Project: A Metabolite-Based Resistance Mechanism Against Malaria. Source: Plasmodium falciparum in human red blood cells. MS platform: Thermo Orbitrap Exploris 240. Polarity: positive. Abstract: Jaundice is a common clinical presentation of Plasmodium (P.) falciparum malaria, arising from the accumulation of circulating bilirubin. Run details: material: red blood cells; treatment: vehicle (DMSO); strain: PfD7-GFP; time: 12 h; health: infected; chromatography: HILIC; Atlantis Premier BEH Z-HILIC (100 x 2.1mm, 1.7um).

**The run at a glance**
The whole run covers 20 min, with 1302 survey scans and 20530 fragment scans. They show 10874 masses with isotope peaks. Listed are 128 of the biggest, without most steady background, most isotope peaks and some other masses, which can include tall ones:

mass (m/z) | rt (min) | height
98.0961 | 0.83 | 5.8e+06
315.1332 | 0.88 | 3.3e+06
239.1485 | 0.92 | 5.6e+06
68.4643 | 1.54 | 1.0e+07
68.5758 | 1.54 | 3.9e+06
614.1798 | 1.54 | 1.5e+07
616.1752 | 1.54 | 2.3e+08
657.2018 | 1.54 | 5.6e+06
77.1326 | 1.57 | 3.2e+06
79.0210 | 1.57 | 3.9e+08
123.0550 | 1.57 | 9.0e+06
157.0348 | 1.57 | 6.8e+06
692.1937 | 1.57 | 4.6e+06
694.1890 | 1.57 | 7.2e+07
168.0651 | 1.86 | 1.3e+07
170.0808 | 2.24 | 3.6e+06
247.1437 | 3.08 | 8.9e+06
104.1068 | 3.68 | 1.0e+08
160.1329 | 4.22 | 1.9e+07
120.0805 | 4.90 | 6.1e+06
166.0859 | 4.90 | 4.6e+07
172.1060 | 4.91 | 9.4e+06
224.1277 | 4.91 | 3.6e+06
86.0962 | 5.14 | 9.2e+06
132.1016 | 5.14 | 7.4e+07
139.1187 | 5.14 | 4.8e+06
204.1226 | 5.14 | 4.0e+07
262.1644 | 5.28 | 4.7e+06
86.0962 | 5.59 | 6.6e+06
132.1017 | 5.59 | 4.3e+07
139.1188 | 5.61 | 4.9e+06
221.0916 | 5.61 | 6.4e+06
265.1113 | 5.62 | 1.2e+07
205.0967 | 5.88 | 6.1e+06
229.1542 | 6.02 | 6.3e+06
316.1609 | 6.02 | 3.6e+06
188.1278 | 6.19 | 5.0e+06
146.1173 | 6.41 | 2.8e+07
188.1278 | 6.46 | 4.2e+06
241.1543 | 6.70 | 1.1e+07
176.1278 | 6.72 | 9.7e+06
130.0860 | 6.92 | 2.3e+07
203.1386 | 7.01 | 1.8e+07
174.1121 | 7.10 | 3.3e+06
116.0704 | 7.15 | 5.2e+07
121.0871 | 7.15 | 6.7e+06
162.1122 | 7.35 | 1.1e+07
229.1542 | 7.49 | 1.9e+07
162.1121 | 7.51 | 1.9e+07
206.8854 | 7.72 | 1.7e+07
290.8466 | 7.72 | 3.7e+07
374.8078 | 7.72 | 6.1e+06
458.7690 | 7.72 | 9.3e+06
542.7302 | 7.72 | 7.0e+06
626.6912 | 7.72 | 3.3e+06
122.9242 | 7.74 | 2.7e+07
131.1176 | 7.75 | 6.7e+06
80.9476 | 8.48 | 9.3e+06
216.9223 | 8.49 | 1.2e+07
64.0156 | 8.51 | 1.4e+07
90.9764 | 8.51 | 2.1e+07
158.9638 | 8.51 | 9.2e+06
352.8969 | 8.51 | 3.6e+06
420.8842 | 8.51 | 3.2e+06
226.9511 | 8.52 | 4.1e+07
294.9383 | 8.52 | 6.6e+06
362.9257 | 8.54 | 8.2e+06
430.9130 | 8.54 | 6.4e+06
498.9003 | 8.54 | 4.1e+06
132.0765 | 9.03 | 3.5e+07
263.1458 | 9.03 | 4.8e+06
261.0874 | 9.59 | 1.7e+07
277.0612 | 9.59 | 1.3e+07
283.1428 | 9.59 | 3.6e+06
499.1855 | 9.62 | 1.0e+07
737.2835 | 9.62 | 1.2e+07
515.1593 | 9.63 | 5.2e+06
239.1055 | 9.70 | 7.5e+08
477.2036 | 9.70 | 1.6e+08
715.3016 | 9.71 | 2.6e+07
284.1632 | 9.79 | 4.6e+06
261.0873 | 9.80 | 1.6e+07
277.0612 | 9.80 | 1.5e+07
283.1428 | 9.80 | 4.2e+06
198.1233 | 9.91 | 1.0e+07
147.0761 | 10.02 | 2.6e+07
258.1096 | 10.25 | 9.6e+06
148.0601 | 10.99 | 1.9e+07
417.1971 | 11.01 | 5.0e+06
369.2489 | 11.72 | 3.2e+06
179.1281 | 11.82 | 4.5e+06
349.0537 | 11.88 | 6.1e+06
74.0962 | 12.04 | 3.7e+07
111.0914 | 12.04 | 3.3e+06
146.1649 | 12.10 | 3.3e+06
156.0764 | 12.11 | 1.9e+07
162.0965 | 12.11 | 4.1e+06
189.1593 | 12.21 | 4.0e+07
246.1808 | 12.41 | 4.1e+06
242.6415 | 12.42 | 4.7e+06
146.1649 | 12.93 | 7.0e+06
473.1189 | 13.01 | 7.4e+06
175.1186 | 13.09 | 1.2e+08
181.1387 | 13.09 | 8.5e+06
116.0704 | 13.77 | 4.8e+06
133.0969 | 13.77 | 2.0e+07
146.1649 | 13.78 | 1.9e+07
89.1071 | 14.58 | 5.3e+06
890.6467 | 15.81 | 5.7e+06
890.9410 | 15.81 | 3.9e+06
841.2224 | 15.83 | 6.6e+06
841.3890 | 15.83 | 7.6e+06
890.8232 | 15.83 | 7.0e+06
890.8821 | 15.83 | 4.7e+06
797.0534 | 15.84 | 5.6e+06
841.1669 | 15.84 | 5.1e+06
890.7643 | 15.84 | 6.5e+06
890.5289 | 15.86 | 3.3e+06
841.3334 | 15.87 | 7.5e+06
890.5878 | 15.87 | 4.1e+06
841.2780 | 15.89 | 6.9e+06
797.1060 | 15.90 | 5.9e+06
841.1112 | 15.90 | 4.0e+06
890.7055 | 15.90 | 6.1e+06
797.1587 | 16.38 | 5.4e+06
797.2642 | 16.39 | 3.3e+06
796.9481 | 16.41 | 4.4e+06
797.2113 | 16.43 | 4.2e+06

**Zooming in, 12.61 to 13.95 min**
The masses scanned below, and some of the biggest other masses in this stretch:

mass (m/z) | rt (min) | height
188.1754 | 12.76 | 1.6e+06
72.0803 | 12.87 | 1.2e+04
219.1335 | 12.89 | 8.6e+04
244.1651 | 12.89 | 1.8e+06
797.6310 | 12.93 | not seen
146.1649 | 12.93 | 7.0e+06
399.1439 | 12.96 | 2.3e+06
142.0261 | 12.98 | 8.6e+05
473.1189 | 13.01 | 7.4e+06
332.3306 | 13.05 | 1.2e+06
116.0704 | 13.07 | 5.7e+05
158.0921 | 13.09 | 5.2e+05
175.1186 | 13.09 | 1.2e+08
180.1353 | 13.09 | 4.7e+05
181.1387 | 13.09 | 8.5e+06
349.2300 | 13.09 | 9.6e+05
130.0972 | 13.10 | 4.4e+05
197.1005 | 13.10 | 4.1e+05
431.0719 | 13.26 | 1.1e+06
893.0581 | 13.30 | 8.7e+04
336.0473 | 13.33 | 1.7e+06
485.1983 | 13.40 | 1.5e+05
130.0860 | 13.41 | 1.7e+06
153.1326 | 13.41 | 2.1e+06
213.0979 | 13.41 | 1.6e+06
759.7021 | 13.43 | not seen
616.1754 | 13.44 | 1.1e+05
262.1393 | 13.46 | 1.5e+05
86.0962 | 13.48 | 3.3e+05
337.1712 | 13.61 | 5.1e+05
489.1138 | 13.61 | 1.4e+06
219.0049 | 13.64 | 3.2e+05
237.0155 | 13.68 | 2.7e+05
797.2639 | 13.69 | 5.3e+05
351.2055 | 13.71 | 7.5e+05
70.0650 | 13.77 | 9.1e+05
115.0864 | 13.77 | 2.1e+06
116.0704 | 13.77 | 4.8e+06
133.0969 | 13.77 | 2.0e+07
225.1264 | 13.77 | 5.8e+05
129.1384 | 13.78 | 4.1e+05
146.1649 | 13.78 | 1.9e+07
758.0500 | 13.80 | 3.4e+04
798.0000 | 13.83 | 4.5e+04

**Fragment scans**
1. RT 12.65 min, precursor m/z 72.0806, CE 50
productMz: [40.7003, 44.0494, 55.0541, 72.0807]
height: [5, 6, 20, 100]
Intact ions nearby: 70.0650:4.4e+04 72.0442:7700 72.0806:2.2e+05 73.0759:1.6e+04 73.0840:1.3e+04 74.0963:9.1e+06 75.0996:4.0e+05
C4H10N+; most likely C4H9N as [M+H]+. No structure assigned.
Ranked candidates:
  0.22 Pyrrolidine, C1CCNC1 as [M+H]+
  0.03 1-aminobutan-2-ol, CCC(O)CN as [M+H-H2O]+
  0.75 none of these
Annotated peaks:
  72.0807: precursor
  55.0541: C4H7+ (loss of NH3)
  44.0494: C2H6N+ (loss of C2H4)

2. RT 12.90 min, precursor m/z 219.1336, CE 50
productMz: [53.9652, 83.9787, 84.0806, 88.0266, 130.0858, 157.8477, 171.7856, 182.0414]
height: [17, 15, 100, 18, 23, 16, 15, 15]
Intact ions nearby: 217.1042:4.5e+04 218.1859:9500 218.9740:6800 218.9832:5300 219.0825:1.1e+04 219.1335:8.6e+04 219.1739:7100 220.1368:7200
Ion formula C9H19N2O4+; adduct and structure open. Class: Carboxylic acids and derivatives.
Annotated peaks:
  130.0858: C6H12NO2+ (loss of C3H7NO2)
  84.0806: C5H10N+

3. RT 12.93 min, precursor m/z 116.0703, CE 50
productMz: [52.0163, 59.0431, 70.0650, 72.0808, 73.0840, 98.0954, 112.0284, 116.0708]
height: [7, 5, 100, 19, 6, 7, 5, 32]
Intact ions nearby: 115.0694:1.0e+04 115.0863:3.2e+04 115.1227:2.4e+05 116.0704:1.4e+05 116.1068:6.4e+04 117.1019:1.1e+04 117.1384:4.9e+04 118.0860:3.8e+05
Ion formula C5H10NO2+; adduct and structure open. Class: Carboxylic acids and derivatives. Possibly formed in the source.
Annotated peaks:
  116.0708: precursor
  72.0808: C4H10N+ (loss of CO2)
  70.0650: C4H8N+ (loss of CH2O2)

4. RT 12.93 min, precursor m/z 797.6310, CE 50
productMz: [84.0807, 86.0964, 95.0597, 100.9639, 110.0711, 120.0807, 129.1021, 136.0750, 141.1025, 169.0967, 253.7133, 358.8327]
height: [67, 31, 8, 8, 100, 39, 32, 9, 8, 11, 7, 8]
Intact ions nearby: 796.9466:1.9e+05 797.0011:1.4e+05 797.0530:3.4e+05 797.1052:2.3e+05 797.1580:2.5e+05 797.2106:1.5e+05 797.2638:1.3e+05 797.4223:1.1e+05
By mass alone: 169.0967 C8H13N2O2+, 141.1025 C7H13N2O+, 129.1021 C6H13N2O+, 120.0807 C8H10N+, 110.0711 C5H8N3+, 86.0964 C5H12N+, 84.0807 C5H10N+.

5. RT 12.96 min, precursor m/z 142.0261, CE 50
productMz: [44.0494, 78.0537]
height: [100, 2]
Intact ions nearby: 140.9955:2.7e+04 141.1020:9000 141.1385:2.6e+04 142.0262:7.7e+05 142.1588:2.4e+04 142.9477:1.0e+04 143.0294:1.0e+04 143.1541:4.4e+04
Ion formula C2H9NO4P+; adduct and structure open.
Ranked candidates for C2H8NO4P [M+H]+:
  0.21 Ethanolamine phosphate, NCCOP(=O)(O)O
  0.79 none of these
Annotated peaks:
  44.0494: C2H6N+ (loss of H3PO4)

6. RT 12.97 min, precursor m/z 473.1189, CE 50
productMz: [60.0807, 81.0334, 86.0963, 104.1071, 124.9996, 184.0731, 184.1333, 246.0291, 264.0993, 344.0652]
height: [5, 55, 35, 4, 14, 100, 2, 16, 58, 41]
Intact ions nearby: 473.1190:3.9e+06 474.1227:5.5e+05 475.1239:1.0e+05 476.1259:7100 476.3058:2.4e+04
C14H27N4O10P2+; most likely C14H26N4O10P2 as [M+H]+. No structure assigned. Class: Organooxygen compounds.
Ranked candidates for C14H26N4O10P2 [M+H]+:
  0.31 C[N+](C)(C)CCOP(=O)(O)OP(=O)([O-])OCC1OC(n2ccc(N)nc2=O)CC1O
  0.69 none of these
Annotated peaks:
  344.0652: C10H20NO8P2+
  264.0993: C10H19NO5P+
  184.0731: C5H15NO4P+
  124.9996: C2H6O4P+
  86.0963: C5H12N+
  81.0334: C5H5O+
  60.0807: C3H10N+

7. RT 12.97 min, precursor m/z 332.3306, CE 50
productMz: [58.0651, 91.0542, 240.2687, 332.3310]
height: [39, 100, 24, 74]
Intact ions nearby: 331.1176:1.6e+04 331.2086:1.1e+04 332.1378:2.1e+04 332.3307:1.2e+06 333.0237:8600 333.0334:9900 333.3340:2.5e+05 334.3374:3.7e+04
Ion formula C23H42N+; adduct and structure open. Class: Benzene and substituted derivatives.
Annotated peaks:
  332.3310: precursor
  240.2687: C16H34N+ (loss of C7H8)
  91.0542: C7H7+
  58.0651: C3H8N+

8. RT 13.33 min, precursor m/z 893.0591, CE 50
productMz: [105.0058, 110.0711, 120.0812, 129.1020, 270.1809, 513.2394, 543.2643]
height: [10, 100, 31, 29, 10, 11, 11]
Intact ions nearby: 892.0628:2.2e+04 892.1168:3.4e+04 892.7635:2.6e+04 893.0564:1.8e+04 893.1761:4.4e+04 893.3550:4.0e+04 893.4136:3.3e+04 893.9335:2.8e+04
By mass alone: 129.1020 C6H13N2O+, 110.0711 C5H8N3+. The spectrum may be mixed.

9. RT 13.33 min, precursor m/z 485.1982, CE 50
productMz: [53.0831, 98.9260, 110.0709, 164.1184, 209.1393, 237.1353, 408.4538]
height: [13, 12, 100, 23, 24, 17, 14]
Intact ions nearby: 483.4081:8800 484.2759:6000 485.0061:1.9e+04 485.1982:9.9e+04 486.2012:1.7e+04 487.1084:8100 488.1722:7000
C19H29N6O9+; most likely C19H28N6O9 as [M+H]+. No structure assigned. Class: Polypeptides.
Ranked candidates for C19H28N6O9 [M+H]+:
  0.14 CC(C)C(NC(=O)C(N)Cc1cnc[nH]1)C(=O)NC(CC(=O)O)C(=O)NC(CC(=O)O)C(=O)O (in silico)
  0.86 none of these
Annotated peaks:
  209.1393: C10H17N4O+
  164.1184: C9H14N3+
  110.0709: C5H8N3+

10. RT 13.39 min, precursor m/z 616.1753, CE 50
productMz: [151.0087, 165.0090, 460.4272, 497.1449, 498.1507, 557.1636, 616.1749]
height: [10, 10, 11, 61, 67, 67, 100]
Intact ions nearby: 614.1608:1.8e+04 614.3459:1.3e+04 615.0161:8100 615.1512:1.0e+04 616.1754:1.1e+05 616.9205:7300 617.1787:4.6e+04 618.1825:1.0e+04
Tentative formulas, best first: C35H29F3NO4S+, score 0.18.

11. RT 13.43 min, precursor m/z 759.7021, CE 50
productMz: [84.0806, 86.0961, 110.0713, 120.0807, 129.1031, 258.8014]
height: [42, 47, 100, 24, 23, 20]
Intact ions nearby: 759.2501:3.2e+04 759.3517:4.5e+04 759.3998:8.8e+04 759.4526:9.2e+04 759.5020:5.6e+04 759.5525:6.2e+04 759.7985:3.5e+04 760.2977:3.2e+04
By mass alone: 120.0807 C8H10N+, 110.0713 C5H8N3+, 86.0961 C5H12N+, 84.0806 C5H10N+.

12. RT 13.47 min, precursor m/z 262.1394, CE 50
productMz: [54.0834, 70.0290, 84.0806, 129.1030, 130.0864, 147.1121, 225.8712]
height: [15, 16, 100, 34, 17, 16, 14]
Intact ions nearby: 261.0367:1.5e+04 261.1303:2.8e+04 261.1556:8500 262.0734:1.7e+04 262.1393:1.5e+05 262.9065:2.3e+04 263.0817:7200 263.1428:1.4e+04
C10H20N3O5+; most likely C10H19N3O5 as [M+H]+. No structure assigned. Class: Carboxylic acids and derivatives.
Ranked candidates for C10H19N3O5 [M+H]+:
  0.48 Aspartylysine, NCCCCC(NC(=O)CC(N)C(=O)O)C(=O)O
  0.03 Alpha-Aspartyl-lysine, NCCCCC(NC(=O)C(N)CC(=O)O)C(=O)O
  0.49 none of these
Annotated peaks:
  147.1121: C6H15N2O2+
  130.0864: C6H12NO2+
  129.1030: C6H13N2O+
  84.0806: C5H10N+
  70.0290: C3H4NO+

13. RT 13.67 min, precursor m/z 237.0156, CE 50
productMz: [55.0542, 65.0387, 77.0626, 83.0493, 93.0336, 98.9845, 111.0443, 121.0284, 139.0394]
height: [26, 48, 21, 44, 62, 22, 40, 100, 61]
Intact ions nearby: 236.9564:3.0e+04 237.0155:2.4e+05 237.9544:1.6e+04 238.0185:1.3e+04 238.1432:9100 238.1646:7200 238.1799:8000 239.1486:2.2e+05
Ion formula C7H10O7P+; adduct and structure open.
Ranked candidates:
  0.24 shikimate-3-phosphate, O=C(O)C1=CC(OP(=O)(O)O)C(O)C(O)C1 as [M+H-H2O]+
  0.05 O=C1C=C(COP(=O)(O)O)C(O)C2OC12 as [M+H]+ (in silico)
  0.71 none of these
Annotated peaks:
  139.0394: C7H7O3+ (loss of H3PO4)
  121.0284: C7H5O2+
  111.0443: C6H7O2+
  98.9845: H4O4P+
  93.0336: C6H5O+
  83.0493: C5H7O+
  65.0387: C5H5+
  55.0542: C4H7+

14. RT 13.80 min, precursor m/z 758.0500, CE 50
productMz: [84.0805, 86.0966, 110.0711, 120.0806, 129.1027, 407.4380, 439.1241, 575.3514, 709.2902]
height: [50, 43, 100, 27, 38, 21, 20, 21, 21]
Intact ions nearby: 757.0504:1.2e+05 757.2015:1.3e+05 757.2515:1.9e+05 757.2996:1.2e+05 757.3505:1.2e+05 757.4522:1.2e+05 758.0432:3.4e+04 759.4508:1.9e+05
By mass alone: 120.0806 C8H10N+, 110.0711 C5H8N3+, 86.0966 C5H12N+, 84.0805 C5H10N+. The spectrum may be mixed.

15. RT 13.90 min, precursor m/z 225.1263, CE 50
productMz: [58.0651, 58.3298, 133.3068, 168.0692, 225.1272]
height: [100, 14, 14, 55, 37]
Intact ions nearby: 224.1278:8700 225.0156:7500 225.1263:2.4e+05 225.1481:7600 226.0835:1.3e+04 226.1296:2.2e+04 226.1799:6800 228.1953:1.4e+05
Ion formula C8H21N2O3S+; adduct and structure open. Class: Organic sulfonic acids and derivatives.
Annotated peaks:
  225.1272: precursor
  168.0692: C5H14NO3S+ (loss of C3H7N)
  58.0651: C3H8N+

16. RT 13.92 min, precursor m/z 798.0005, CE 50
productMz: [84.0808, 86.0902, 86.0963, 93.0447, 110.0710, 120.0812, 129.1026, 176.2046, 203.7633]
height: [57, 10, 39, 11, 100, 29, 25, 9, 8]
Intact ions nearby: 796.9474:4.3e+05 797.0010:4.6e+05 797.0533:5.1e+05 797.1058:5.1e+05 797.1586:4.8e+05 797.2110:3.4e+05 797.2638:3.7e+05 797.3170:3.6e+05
By mass alone: 110.0710 C5H8N3+, 93.0447 C5H5N2+, 86.0963 C5H12N+, 84.0808 C5H10N+.

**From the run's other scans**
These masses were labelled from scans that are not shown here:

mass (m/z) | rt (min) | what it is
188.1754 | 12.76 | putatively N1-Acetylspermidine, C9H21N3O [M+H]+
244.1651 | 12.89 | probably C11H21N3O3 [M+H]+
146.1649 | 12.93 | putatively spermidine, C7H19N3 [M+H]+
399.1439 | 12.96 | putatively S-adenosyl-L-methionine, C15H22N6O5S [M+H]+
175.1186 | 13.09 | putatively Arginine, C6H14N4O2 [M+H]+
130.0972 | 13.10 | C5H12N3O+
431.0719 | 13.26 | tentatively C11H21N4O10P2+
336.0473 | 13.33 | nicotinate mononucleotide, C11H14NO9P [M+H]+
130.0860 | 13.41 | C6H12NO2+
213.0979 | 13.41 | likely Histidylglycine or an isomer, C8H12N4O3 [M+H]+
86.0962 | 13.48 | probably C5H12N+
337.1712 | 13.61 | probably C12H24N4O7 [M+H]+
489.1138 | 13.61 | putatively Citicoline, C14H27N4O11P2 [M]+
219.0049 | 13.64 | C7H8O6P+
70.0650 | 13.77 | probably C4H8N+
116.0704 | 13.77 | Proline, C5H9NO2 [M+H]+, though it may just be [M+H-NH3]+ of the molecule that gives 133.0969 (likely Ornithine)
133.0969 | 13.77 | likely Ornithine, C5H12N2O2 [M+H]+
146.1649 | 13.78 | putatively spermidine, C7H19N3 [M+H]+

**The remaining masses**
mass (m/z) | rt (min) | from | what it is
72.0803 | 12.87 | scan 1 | probably C4H9N [M+H]+
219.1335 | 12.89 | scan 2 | C9H19N2O4+
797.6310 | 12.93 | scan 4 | unlabelled
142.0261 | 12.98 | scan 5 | C2H9NO4P+
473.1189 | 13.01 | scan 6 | probably C14H26N4O10P2 [M+H]+
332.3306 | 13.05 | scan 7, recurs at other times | C23H42N+ (perhaps background, or a peak's tail)
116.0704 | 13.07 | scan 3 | C5H10NO2+
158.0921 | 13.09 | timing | probably [M+H-NH3]+ of the molecule that gives 175.1186 (putatively Arginine)
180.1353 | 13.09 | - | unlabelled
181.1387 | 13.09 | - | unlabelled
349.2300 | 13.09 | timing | probably [2M+H]+ of the molecule that gives 175.1186 (putatively Arginine)
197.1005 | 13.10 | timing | probably [M+Na]+ of the molecule that gives 175.1186 (putatively Arginine)
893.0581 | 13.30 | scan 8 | unlabelled
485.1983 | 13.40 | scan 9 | probably C19H28N6O9 [M+H]+
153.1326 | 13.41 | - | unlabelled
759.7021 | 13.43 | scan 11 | unlabelled
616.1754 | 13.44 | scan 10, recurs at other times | unlabelled (perhaps background, or a peak's tail)
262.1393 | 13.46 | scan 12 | probably C10H19N3O5 [M+H]+
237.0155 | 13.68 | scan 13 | C7H10O7P+
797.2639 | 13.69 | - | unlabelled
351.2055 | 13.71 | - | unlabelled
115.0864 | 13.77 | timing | probably [M+H-H2O]+ of the molecule that gives 133.0969 (likely Ornithine)
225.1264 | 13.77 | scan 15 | C8H21N2O3S+
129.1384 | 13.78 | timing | probably [M+H-NH3]+ of the molecule that gives 146.1649 (putatively spermidine)
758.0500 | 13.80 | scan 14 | unlabelled
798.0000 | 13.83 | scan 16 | unlabelled

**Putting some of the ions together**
- At 13.09 min, 4 masses probably come from one molecule, putatively Arginine (C6H14N4O2): 175.1186 [M+H]+, 197.1005 [M+Na]+, 349.2300 [2M+H]+ and 158.0921 [M+H-NH3]+.
- At 13.77 min, 2 masses probably come from one molecule, likely Ornithine (C5H12N2O2): 133.0969 [M+H]+ and 115.0864 [M+H-H2O]+.
- At 13.78 min, 2 masses probably come from one molecule, putatively spermidine (C7H19N3): 146.1649 [M+H]+ and 129.1384 [M+H-NH3]+.